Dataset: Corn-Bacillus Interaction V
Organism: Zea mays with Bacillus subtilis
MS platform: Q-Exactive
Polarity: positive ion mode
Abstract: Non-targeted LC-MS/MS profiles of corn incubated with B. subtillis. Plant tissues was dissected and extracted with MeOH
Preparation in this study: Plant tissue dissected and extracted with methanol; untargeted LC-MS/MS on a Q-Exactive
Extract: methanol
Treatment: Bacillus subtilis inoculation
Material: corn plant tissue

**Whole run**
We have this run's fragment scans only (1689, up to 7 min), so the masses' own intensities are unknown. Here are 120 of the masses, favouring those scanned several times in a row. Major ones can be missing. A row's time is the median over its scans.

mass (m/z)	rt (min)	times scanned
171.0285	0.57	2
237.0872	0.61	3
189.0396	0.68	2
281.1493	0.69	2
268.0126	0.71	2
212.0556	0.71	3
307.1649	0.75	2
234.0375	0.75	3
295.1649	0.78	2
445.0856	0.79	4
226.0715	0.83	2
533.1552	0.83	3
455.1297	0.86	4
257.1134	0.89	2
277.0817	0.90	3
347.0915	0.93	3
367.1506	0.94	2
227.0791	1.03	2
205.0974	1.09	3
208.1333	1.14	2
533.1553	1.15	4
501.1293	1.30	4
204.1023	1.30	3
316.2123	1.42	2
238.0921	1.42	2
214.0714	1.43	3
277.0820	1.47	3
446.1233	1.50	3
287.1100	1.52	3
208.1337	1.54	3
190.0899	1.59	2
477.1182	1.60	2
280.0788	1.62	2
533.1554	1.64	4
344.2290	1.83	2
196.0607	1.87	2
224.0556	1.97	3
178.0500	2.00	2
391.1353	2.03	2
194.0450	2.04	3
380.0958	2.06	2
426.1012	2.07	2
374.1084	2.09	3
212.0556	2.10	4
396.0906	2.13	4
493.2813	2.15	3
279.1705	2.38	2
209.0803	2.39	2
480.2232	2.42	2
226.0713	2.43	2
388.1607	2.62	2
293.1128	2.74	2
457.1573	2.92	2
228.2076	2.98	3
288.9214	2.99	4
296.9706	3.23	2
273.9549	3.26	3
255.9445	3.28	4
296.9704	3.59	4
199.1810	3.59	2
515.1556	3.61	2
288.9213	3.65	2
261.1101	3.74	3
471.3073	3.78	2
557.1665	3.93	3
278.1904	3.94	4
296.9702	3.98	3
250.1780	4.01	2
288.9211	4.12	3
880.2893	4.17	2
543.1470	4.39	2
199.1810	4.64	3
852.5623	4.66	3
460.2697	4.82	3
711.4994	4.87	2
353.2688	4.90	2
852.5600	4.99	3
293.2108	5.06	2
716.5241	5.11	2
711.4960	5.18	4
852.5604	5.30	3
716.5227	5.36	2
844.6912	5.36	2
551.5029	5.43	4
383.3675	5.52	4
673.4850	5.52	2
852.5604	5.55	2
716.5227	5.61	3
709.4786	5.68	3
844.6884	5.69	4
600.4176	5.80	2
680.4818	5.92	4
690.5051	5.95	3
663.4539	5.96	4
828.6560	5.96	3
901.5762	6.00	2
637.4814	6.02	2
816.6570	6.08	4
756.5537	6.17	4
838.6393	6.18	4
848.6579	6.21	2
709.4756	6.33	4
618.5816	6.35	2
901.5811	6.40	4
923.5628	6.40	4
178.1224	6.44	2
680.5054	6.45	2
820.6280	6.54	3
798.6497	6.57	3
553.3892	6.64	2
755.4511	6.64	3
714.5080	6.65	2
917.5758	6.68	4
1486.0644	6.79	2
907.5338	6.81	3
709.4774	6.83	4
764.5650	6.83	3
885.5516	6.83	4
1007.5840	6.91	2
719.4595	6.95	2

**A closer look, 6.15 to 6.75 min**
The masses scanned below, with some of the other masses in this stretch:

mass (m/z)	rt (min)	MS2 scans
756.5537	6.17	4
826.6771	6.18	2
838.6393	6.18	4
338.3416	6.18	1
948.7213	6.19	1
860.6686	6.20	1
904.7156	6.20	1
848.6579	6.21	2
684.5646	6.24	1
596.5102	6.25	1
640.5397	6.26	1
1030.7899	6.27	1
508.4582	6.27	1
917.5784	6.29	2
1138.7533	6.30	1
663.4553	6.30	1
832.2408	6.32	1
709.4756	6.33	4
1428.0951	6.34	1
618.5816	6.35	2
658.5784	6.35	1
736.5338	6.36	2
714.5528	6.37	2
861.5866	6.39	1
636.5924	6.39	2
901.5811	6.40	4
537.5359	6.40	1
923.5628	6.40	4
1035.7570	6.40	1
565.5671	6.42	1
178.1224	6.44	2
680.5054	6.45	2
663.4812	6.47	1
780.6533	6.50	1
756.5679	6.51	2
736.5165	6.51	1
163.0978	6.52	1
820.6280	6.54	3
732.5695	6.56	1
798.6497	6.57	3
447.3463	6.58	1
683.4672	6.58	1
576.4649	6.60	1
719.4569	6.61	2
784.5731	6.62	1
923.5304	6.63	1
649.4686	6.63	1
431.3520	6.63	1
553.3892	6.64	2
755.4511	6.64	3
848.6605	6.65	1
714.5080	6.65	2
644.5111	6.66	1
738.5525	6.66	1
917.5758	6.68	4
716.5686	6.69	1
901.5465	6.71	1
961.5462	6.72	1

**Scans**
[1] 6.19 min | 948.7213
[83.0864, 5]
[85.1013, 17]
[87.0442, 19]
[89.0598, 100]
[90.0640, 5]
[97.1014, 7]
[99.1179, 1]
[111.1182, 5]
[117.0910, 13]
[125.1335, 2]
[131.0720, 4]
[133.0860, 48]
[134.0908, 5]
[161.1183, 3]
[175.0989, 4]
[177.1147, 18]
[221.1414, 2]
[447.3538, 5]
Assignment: Likely formula C48H98O16 ([M+NH4]+, ion C48H102NO16+). Confidence 0.89.
Peak assignments:
- 83.0864 C6H11+
- 85.1013 C6H13+
- 87.0442 C4H7O2+
- 89.0598 C4H9O2+
- 97.1014 C7H13+
- 117.0910 C6H13O2+
- 133.0860 C6H13O3+
- 177.1147 C11H15NO+•
Structure candidates for C48H98O16 [M+NH4]+, most likely first:
- CCCCCCCCCCCCCCCCCCOCCOCCOCCOCCOCCOCCOCCOCCOCCOCCOCCOCCOCCOCCOCCO 0.48
- something else 0.52

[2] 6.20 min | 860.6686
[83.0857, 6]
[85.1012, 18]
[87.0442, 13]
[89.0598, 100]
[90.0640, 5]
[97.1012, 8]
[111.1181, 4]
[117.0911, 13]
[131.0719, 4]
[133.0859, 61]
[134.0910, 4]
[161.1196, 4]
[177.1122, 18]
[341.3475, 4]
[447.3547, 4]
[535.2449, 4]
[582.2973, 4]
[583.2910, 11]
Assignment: Tentatively CCCCCCCCCCCCCCCCCCOCCOCCOCCOCCOCCOCCOCCOCCOCCOCCOCCOCCOCCO or a related isomer (C44H90O14, [M+NH4]+). Confidence 0.58.
Peak assignments:
- 83.0857 C6H11+
- 85.1012 C6H13+
- 87.0442 C4H7O2+
- 89.0598 C4H9O2+
- 97.1012 C7H13+
- 117.0911 C6H13O2+
- 133.0859 C6H13O3+
- 177.1122 C8H17O4+

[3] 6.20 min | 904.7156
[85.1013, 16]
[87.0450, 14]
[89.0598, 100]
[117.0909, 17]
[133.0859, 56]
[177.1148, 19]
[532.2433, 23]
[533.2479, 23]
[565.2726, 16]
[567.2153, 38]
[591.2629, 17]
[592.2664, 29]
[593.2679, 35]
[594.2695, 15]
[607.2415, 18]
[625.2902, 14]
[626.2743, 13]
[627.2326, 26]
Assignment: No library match. No formula scored well. Fragments with one fitting formula: 89.0598 C4H9O2+, 87.0450 C4H7O2+, 85.1013 C6H13+. Often a marker: 89.0598 (polyethylene glycol unit); isomers are possible.

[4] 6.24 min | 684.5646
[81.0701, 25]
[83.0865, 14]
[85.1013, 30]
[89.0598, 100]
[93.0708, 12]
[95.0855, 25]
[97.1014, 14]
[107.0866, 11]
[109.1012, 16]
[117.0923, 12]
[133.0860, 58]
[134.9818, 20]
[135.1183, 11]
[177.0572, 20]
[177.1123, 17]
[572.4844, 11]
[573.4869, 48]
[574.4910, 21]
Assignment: Best ion formula, uncertain: C36H78NO10+. Confidence 0.50.
Peak assignments:
- 81.0701 C6H9+
- 83.0865 C6H11+
- 85.1013 C6H13+
- 93.0708 C7H9+
- 95.0855 C7H11+
- 97.1014 C7H13+
- 107.0866 C8H11+
- 109.1012 C8H13+
Structure candidates for C36H74O10 [M+NH4]+, most likely first:
- CCCCCCCCCCCCCCCCCCOCCOCCOCCOCCOCCOCCOCCOCCOCCO 0.15
- something else 0.85

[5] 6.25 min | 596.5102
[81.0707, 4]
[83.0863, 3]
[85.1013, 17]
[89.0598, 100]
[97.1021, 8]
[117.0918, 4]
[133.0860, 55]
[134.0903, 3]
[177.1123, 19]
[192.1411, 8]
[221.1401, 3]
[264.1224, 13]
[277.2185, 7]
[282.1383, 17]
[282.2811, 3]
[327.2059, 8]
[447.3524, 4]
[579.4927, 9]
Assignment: Tentatively CCCCCCCCCCCCCCCCCCOCCOCCOCCOCCOCCOCCOCCO or a related isomer (C32H66O8, [M+NH4]+). Confidence 0.63.
Peak assignments:
- 85.1013 C6H13+
- 97.1021 C7H13+

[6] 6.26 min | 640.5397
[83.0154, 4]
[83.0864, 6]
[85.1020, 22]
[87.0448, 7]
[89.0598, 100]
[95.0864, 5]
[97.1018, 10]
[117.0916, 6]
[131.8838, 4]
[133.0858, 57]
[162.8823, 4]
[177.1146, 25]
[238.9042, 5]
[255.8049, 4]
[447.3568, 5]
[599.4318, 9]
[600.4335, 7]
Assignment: Best ion formula, uncertain: C34H74NO9+. A better scan would help confirm this. Confidence 0.72.
Peak assignments:
- 83.0864 C6H11+
- 85.1020 C6H13+
- 87.0448 C4H7O2+
- 95.0864 C7H11+
- 97.1018 C7H13+
- 117.0916 C6H13O2+

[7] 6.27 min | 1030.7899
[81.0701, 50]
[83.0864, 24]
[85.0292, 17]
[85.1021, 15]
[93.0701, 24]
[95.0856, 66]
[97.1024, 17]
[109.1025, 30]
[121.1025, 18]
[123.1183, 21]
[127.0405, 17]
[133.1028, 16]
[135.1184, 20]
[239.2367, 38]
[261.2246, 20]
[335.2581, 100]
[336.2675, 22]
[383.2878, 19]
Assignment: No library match. No formula scored well. Fragments with one fitting formula: 95.0856 C7H11+, 93.0701 C7H9+, 85.1021 C6H13+, 85.0292 C4H5O2+, 83.0864 C6H11+, 81.0701 C6H9+.

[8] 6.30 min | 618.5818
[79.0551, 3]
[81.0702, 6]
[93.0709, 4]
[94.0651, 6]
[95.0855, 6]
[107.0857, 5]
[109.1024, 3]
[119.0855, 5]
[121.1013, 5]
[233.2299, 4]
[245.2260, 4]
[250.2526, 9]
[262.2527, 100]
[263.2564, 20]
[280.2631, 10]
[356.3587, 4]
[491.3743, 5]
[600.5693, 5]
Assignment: A weak lead: Cer 40:3;O2, C40H75NO3, [M+H]+. Confidence 0.58.
Peak assignments:
- 81.0702 C6H9+
- 93.0709 C7H9+
- 94.0651 C6H8N+
- 95.0855 C7H11+
- 107.0857 C8H11+
- 119.0855 C9H11+
- 121.1013 C9H13+
- 250.2526 C17H32N+
- 262.2527 C18H32N+
- 280.2631 C18H34NO+
- 600.5693 C40H74NO2+ loss of H2O

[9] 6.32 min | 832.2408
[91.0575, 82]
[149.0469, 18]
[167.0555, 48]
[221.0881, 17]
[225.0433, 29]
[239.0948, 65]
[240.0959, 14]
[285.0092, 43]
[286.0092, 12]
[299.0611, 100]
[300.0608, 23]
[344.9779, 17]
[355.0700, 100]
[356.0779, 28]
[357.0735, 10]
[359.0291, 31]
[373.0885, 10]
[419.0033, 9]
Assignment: Reads as siloxane background ion. Confidence 0.95.

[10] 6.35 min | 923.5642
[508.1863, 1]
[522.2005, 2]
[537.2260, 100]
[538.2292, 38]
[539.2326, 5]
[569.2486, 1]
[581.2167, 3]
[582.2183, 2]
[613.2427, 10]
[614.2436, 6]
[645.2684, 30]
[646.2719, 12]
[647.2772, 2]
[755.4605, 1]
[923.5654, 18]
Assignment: Best ion formula, uncertain: C56H76N4NaO6+. This ion alone may not settle the call. Confidence 0.73.
Peak assignments:
- 613.2427 C35H34N4NaO5+
- 923.5654 C56H76N4NaO6+ precursor

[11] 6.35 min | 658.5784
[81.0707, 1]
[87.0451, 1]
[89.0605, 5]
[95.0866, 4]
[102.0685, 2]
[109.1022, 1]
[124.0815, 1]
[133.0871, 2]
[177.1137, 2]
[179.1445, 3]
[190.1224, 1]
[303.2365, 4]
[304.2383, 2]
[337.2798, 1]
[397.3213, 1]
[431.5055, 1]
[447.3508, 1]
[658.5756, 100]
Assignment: A weak lead: Cer 40:2;O3, C40H77NO4, [M+Na]+. This ion alone may not settle the call. Confidence 0.55.
Peak assignments:
- 81.0707 C6H9+
- 87.0451 C4H7O2+
- 95.0866 C7H11+
- 109.1022 C8H13+
- 190.1224 C12H16NO+
- 658.5756 C40H77NNaO4+ precursor

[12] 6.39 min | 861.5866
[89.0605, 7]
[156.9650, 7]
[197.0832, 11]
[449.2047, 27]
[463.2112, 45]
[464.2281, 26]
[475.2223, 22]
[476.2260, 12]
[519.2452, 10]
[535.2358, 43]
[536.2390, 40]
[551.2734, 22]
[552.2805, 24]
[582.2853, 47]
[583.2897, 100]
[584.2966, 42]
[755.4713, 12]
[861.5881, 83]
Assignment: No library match. No formula scored well. Fragments with one fitting formula: 89.0605 C4H9O2+.

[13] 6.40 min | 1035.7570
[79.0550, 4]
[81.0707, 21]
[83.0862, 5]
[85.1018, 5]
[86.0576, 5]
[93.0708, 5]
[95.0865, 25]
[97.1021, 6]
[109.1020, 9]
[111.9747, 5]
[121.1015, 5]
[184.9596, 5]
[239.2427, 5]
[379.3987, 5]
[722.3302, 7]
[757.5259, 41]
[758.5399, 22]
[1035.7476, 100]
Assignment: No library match. No formula scored well. Fragments with one fitting formula: 121.1015 C9H13+, 109.1020 C8H13+, 97.1021 C7H13+, 95.0865 C7H11+, 93.0708 C7H9+, 85.1018 C6H13+, 83.0862 C6H11+, 81.0707 C6H9+, 79.0550 C6H7+.

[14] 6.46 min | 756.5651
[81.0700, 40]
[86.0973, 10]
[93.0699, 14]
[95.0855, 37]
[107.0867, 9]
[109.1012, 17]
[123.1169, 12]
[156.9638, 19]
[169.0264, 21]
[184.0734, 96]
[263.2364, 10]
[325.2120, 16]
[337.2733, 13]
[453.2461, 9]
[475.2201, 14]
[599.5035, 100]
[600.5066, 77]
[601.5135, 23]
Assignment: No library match. No formula scored well. Fragments with one fitting formula: 123.1169 C9H15+, 109.1012 C8H13+, 107.0867 C8H11+, 95.0855 C7H11+, 93.0699 C7H9+, 86.0973 C5H12N+, 81.0700 C6H9+.

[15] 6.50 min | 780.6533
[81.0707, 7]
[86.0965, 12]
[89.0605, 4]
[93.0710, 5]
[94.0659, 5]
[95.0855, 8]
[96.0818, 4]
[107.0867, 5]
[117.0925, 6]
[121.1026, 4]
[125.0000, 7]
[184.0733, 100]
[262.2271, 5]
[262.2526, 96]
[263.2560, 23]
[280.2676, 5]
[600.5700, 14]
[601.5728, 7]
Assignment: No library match. No formula scored well. Fragments with one fitting formula: 95.0855 C7H11+, 94.0659 C6H8N+, 86.0965 C5H12N+, 81.0707 C6H9+.

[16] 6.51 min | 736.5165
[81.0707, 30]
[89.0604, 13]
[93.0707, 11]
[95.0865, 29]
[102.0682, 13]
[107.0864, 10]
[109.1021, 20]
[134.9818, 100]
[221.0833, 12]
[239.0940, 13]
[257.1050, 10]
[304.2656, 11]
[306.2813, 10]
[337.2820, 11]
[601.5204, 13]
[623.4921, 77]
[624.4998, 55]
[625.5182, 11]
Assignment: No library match. No formula scored well. Fragments with one fitting formula: 109.1021 C8H13+, 107.0864 C8H11+, 95.0865 C7H11+, 93.0707 C7H9+, 89.0604 C4H9O2+, 81.0707 C6H9+.

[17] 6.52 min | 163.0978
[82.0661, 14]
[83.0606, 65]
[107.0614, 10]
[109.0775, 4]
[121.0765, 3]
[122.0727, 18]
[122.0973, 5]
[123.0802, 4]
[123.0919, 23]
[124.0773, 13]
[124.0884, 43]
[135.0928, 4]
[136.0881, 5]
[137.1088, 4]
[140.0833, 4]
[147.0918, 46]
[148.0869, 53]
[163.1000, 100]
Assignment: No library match. No formula scored well. Fragments with one fitting formula: 83.0606 C4H7N2+, 82.0661 C5H8N+.

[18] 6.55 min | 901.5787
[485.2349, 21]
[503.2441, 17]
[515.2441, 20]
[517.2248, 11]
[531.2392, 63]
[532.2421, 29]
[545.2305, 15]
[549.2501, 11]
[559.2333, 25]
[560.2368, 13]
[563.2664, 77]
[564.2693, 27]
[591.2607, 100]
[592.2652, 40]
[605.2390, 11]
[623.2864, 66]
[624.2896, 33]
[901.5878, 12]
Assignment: Likely formula C56H76N4O6 ([M+H]+, ion C56H77N4O6+). Confidence 0.73.
Peak assignments:
- 517.2248 C32H29N4O3+
- 531.2392 C33H31N4O3+
- 545.2305 C36H33O5+
- 549.2501 C33H33N4O4+
- 559.2333 C34H31N4O4+
- 563.2664 C34H35N4O4+
- 591.2607 C35H35N4O5+
- 605.2390 C35H33N4O6+
- 623.2864 C36H39N4O6+
- 901.5878 C56H77N4O6+ precursor
Structure candidates for C56H76N4O6 [M+H]+, most likely first:
- C=CC1=C(C)C2=NC1=CC1=NC(=CC3=C(C)C4=C(O)C(OC)(C(=O)OC)C(=C5NC(=C2)C(C)C5CCC(=O)OCC=C(C)CCCC(C)CCCC(C)CCCC(C)C)C4=N3)C(CC)=C1C 0.19
- something else 0.81

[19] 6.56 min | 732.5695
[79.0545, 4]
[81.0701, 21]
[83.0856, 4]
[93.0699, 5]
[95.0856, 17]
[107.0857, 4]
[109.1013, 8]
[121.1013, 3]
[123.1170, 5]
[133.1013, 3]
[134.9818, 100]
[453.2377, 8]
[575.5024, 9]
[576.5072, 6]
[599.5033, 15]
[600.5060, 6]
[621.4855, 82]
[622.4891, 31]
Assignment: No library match. No formula scored well. Fragments with one fitting formula: 109.1013 C8H13+, 95.0856 C7H11+, 93.0699 C7H9+, 81.0701 C6H9+.

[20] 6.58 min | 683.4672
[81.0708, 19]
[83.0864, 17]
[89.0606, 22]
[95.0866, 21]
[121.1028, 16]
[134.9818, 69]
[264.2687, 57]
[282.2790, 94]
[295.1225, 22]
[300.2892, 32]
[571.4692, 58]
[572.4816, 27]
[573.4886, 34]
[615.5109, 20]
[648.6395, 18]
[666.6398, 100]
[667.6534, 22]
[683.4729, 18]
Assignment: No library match. No formula scored well. Fragments with one fitting formula: 95.0866 C7H11+, 89.0606 C4H9O2+, 83.0864 C6H11+, 81.0708 C6H9+. Often a marker: 89.0606 (polyethylene glycol unit); isomers are possible.

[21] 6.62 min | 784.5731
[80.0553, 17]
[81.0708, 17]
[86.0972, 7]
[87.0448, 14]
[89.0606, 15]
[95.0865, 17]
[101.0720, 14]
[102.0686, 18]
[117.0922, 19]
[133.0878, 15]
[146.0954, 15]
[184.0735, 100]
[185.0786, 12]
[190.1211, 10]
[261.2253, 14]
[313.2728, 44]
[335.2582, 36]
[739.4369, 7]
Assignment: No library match. No formula scored well. Fragments with one fitting formula: 101.0720 C4H9N2O+, 95.0865 C7H11+, 89.0606 C4H9O2+, 87.0448 C4H7O2+, 86.0972 C5H12N+, 81.0708 C6H9+.

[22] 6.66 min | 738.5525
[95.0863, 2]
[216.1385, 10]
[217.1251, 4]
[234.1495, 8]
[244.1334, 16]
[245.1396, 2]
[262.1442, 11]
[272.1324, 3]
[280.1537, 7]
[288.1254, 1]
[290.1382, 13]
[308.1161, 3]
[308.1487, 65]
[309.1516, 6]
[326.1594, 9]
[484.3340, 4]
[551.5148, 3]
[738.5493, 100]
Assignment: A weak lead: HexCer 34:1;O3, C40H77NO9, [M+Na]+. This ion alone may not settle the call. Confidence 0.61.
Peak assignments:
- 216.1385 C14H18NO+
- 234.1495 C14H20NO2+
- 244.1334 C15H18NO2+
- 262.1442 C15H20NO3+
- 272.1324 C9H22NO8+
- 551.5148 C37H68NaO+
- 738.5493 C40H77NNaO9+ precursor

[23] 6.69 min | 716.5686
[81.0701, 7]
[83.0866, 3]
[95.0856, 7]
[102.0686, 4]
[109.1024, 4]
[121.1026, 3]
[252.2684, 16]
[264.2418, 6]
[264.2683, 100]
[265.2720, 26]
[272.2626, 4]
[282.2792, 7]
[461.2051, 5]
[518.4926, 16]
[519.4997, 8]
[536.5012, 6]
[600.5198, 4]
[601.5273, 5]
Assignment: Elutes with scan 22, and together they fit one molecule, C40H77NO9, as [M+Na]+ there and [M+H]+ here. Probably HexCer 34:1;O3, C40H77NO9, as [M+H]+. Confidence 0.71.
Peak assignments:
- 81.0701 C6H9+
- 95.0856 C7H11+
- 252.2684 C17H34N+
- 264.2683 C18H34N+
- 282.2792 C18H36NO+
- 518.4926 C34H64NO2+
- 536.5012 C34H66NO3+
- 600.5198 C35H70NO6+

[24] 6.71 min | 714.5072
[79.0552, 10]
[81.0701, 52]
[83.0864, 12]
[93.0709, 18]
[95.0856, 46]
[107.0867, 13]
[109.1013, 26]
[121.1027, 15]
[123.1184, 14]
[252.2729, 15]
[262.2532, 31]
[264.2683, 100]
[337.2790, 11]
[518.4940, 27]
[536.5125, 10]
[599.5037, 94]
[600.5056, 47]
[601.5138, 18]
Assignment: Best ion formula, uncertain: C39H73NO8P+. Confidence 0.70.
Peak assignments:
- 79.0552 C6H7+
- 81.0701 C6H9+
- 83.0864 C6H11+
- 93.0709 C7H9+
- 95.0856 C7H11+
- 107.0867 C8H11+
- 109.1013 C8H13+
- 262.2532 C18H32N+
- 264.2683 C18H34N+
- 518.4940 C34H64NO2+

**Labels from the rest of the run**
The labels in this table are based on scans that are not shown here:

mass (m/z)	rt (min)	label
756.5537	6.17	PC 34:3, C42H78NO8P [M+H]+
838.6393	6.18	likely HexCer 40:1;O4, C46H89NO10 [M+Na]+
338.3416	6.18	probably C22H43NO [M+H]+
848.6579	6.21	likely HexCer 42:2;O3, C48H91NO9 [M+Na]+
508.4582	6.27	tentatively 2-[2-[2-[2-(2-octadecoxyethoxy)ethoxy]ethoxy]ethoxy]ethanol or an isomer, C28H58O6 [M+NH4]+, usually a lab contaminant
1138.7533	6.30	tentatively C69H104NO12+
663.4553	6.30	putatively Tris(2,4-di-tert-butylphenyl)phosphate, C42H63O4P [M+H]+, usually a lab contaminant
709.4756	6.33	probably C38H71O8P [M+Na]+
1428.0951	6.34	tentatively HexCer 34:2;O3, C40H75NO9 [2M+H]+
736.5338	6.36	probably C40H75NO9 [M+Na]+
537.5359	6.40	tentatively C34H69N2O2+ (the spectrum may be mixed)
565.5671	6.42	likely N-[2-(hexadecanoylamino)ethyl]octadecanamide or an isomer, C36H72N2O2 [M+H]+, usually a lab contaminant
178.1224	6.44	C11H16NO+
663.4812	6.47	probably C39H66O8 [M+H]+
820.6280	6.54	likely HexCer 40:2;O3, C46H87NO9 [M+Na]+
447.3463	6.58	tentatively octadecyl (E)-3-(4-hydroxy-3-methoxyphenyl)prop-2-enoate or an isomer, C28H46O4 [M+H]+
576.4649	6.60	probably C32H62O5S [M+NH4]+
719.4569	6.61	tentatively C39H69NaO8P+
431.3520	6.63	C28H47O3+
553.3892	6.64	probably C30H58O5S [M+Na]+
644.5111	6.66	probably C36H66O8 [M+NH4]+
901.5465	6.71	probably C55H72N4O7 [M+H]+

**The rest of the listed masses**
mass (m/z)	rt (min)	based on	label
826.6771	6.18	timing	probably [M+H]+ of the molecule that gives 848.6579 (likely HexCer 42:2;O3)
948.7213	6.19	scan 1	probably C48H98O16 [M+NH4]+
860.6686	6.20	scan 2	tentatively CCCCCCCCCCCCCCCCCCOCCOCCOCCOCCOCCOCCOCCOCCOCCOCCOCCOCCOCCO or an isomer, C44H90O14 [M+NH4]+, usually a lab contaminant
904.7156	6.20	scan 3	no label
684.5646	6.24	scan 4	tentatively C36H78NO10+, in a PEG-type series, so probably a contaminant
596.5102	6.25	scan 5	tentatively CCCCCCCCCCCCCCCCCCOCCOCCOCCOCCOCCOCCOCCO or an isomer, C32H66O8 [M+NH4]+, usually a lab contaminant
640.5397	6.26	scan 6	tentatively C34H74NO9+, in a PEG-type series, so probably a contaminant
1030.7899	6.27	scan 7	no label
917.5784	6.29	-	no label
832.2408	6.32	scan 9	probably a siloxane background ion
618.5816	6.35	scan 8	tentatively Cer 40:3;O2, C40H75NO3 [M+H]+
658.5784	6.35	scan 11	tentatively Cer 40:2;O3, C40H77NO4 [M+Na]+
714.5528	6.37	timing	probably [M+H]+ of the molecule that gives 1428.0951 (tentatively HexCer 34:2;O3)
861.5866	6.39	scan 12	no label
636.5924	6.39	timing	probably [M+H]+ of the molecule that gives 658.5784 (tentatively Cer 40:2;O3)
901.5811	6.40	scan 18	probably C56H76N4O6 [M+H]+
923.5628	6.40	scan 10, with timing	probably [M+Na]+ of the molecule that gives 901.5811 (C56H76N4O6)
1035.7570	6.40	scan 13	no label
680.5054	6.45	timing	probably [M+NH4]+ of the molecule that gives 663.4812 (C39H66O8)
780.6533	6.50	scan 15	no label
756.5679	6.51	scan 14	no label
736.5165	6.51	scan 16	no label
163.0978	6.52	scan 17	no label
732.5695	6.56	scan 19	no label
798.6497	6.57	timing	probably [M+H]+ of the molecule that gives 820.6280 (likely HexCer 40:2;O3)
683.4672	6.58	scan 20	no label
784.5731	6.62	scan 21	no label
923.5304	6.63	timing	probably [M+Na]+ of the molecule that gives 901.5465 (C55H72N4O7)
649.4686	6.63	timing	probably [M+Na]+ of the molecule that gives 644.5111 (C36H66O8)
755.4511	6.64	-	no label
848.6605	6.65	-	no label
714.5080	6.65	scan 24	tentatively C39H73NO8P+
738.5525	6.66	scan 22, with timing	probably [M+Na]+ of the molecule that gives 716.5686 (likely HexCer 34:1;O3)
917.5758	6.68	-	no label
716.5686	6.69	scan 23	likely HexCer 34:1;O3, C40H77NO9 [M+H]+
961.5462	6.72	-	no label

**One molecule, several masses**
- At 6.21 min, 2 masses probably come from one molecule, likely HexCer 42:2;O3 (C48H91NO9): 848.6579 [M+Na]+ and 826.6771 [M+H]+.
- At 6.34 min, 2 masses probably come from one molecule, tentatively HexCer 34:2;O3 (C40H75NO9): 1428.0951 [2M+H]+ and 714.5528 [M+H]+.
- At 6.35 min, 2 masses probably come from one molecule, tentatively Cer 40:2;O3 (C40H77NO4): 658.5784 [M+Na]+ and 636.5924 [M+H]+.
- At 6.40 min, 2 masses probably come from one molecule, C56H76N4O6: 901.5811 [M+H]+ and 923.5628 [M+Na]+.
- At 6.47 min, 2 masses probably come from one molecule, C39H66O8: 663.4812 [M+H]+ and 680.5054 [M+NH4]+.
- At 6.54 min, 2 masses probably come from one molecule, likely HexCer 40:2;O3 (C46H87NO9): 820.6280 [M+Na]+ and 798.6497 [M+H]+.
- At 6.66 min, 2 masses probably come from one molecule, C36H66O8: 644.5111 [M+NH4]+ and 649.4686 [M+Na]+.
- At 6.69 min, 2 masses probably come from one molecule, likely HexCer 34:1;O3 (C40H77NO9): 716.5686 [M+H]+ and 738.5525 [M+Na]+.
- At 6.71 min, 2 masses probably come from one molecule, C55H72N4O7: 901.5465 [M+H]+ and 923.5304 [M+Na]+.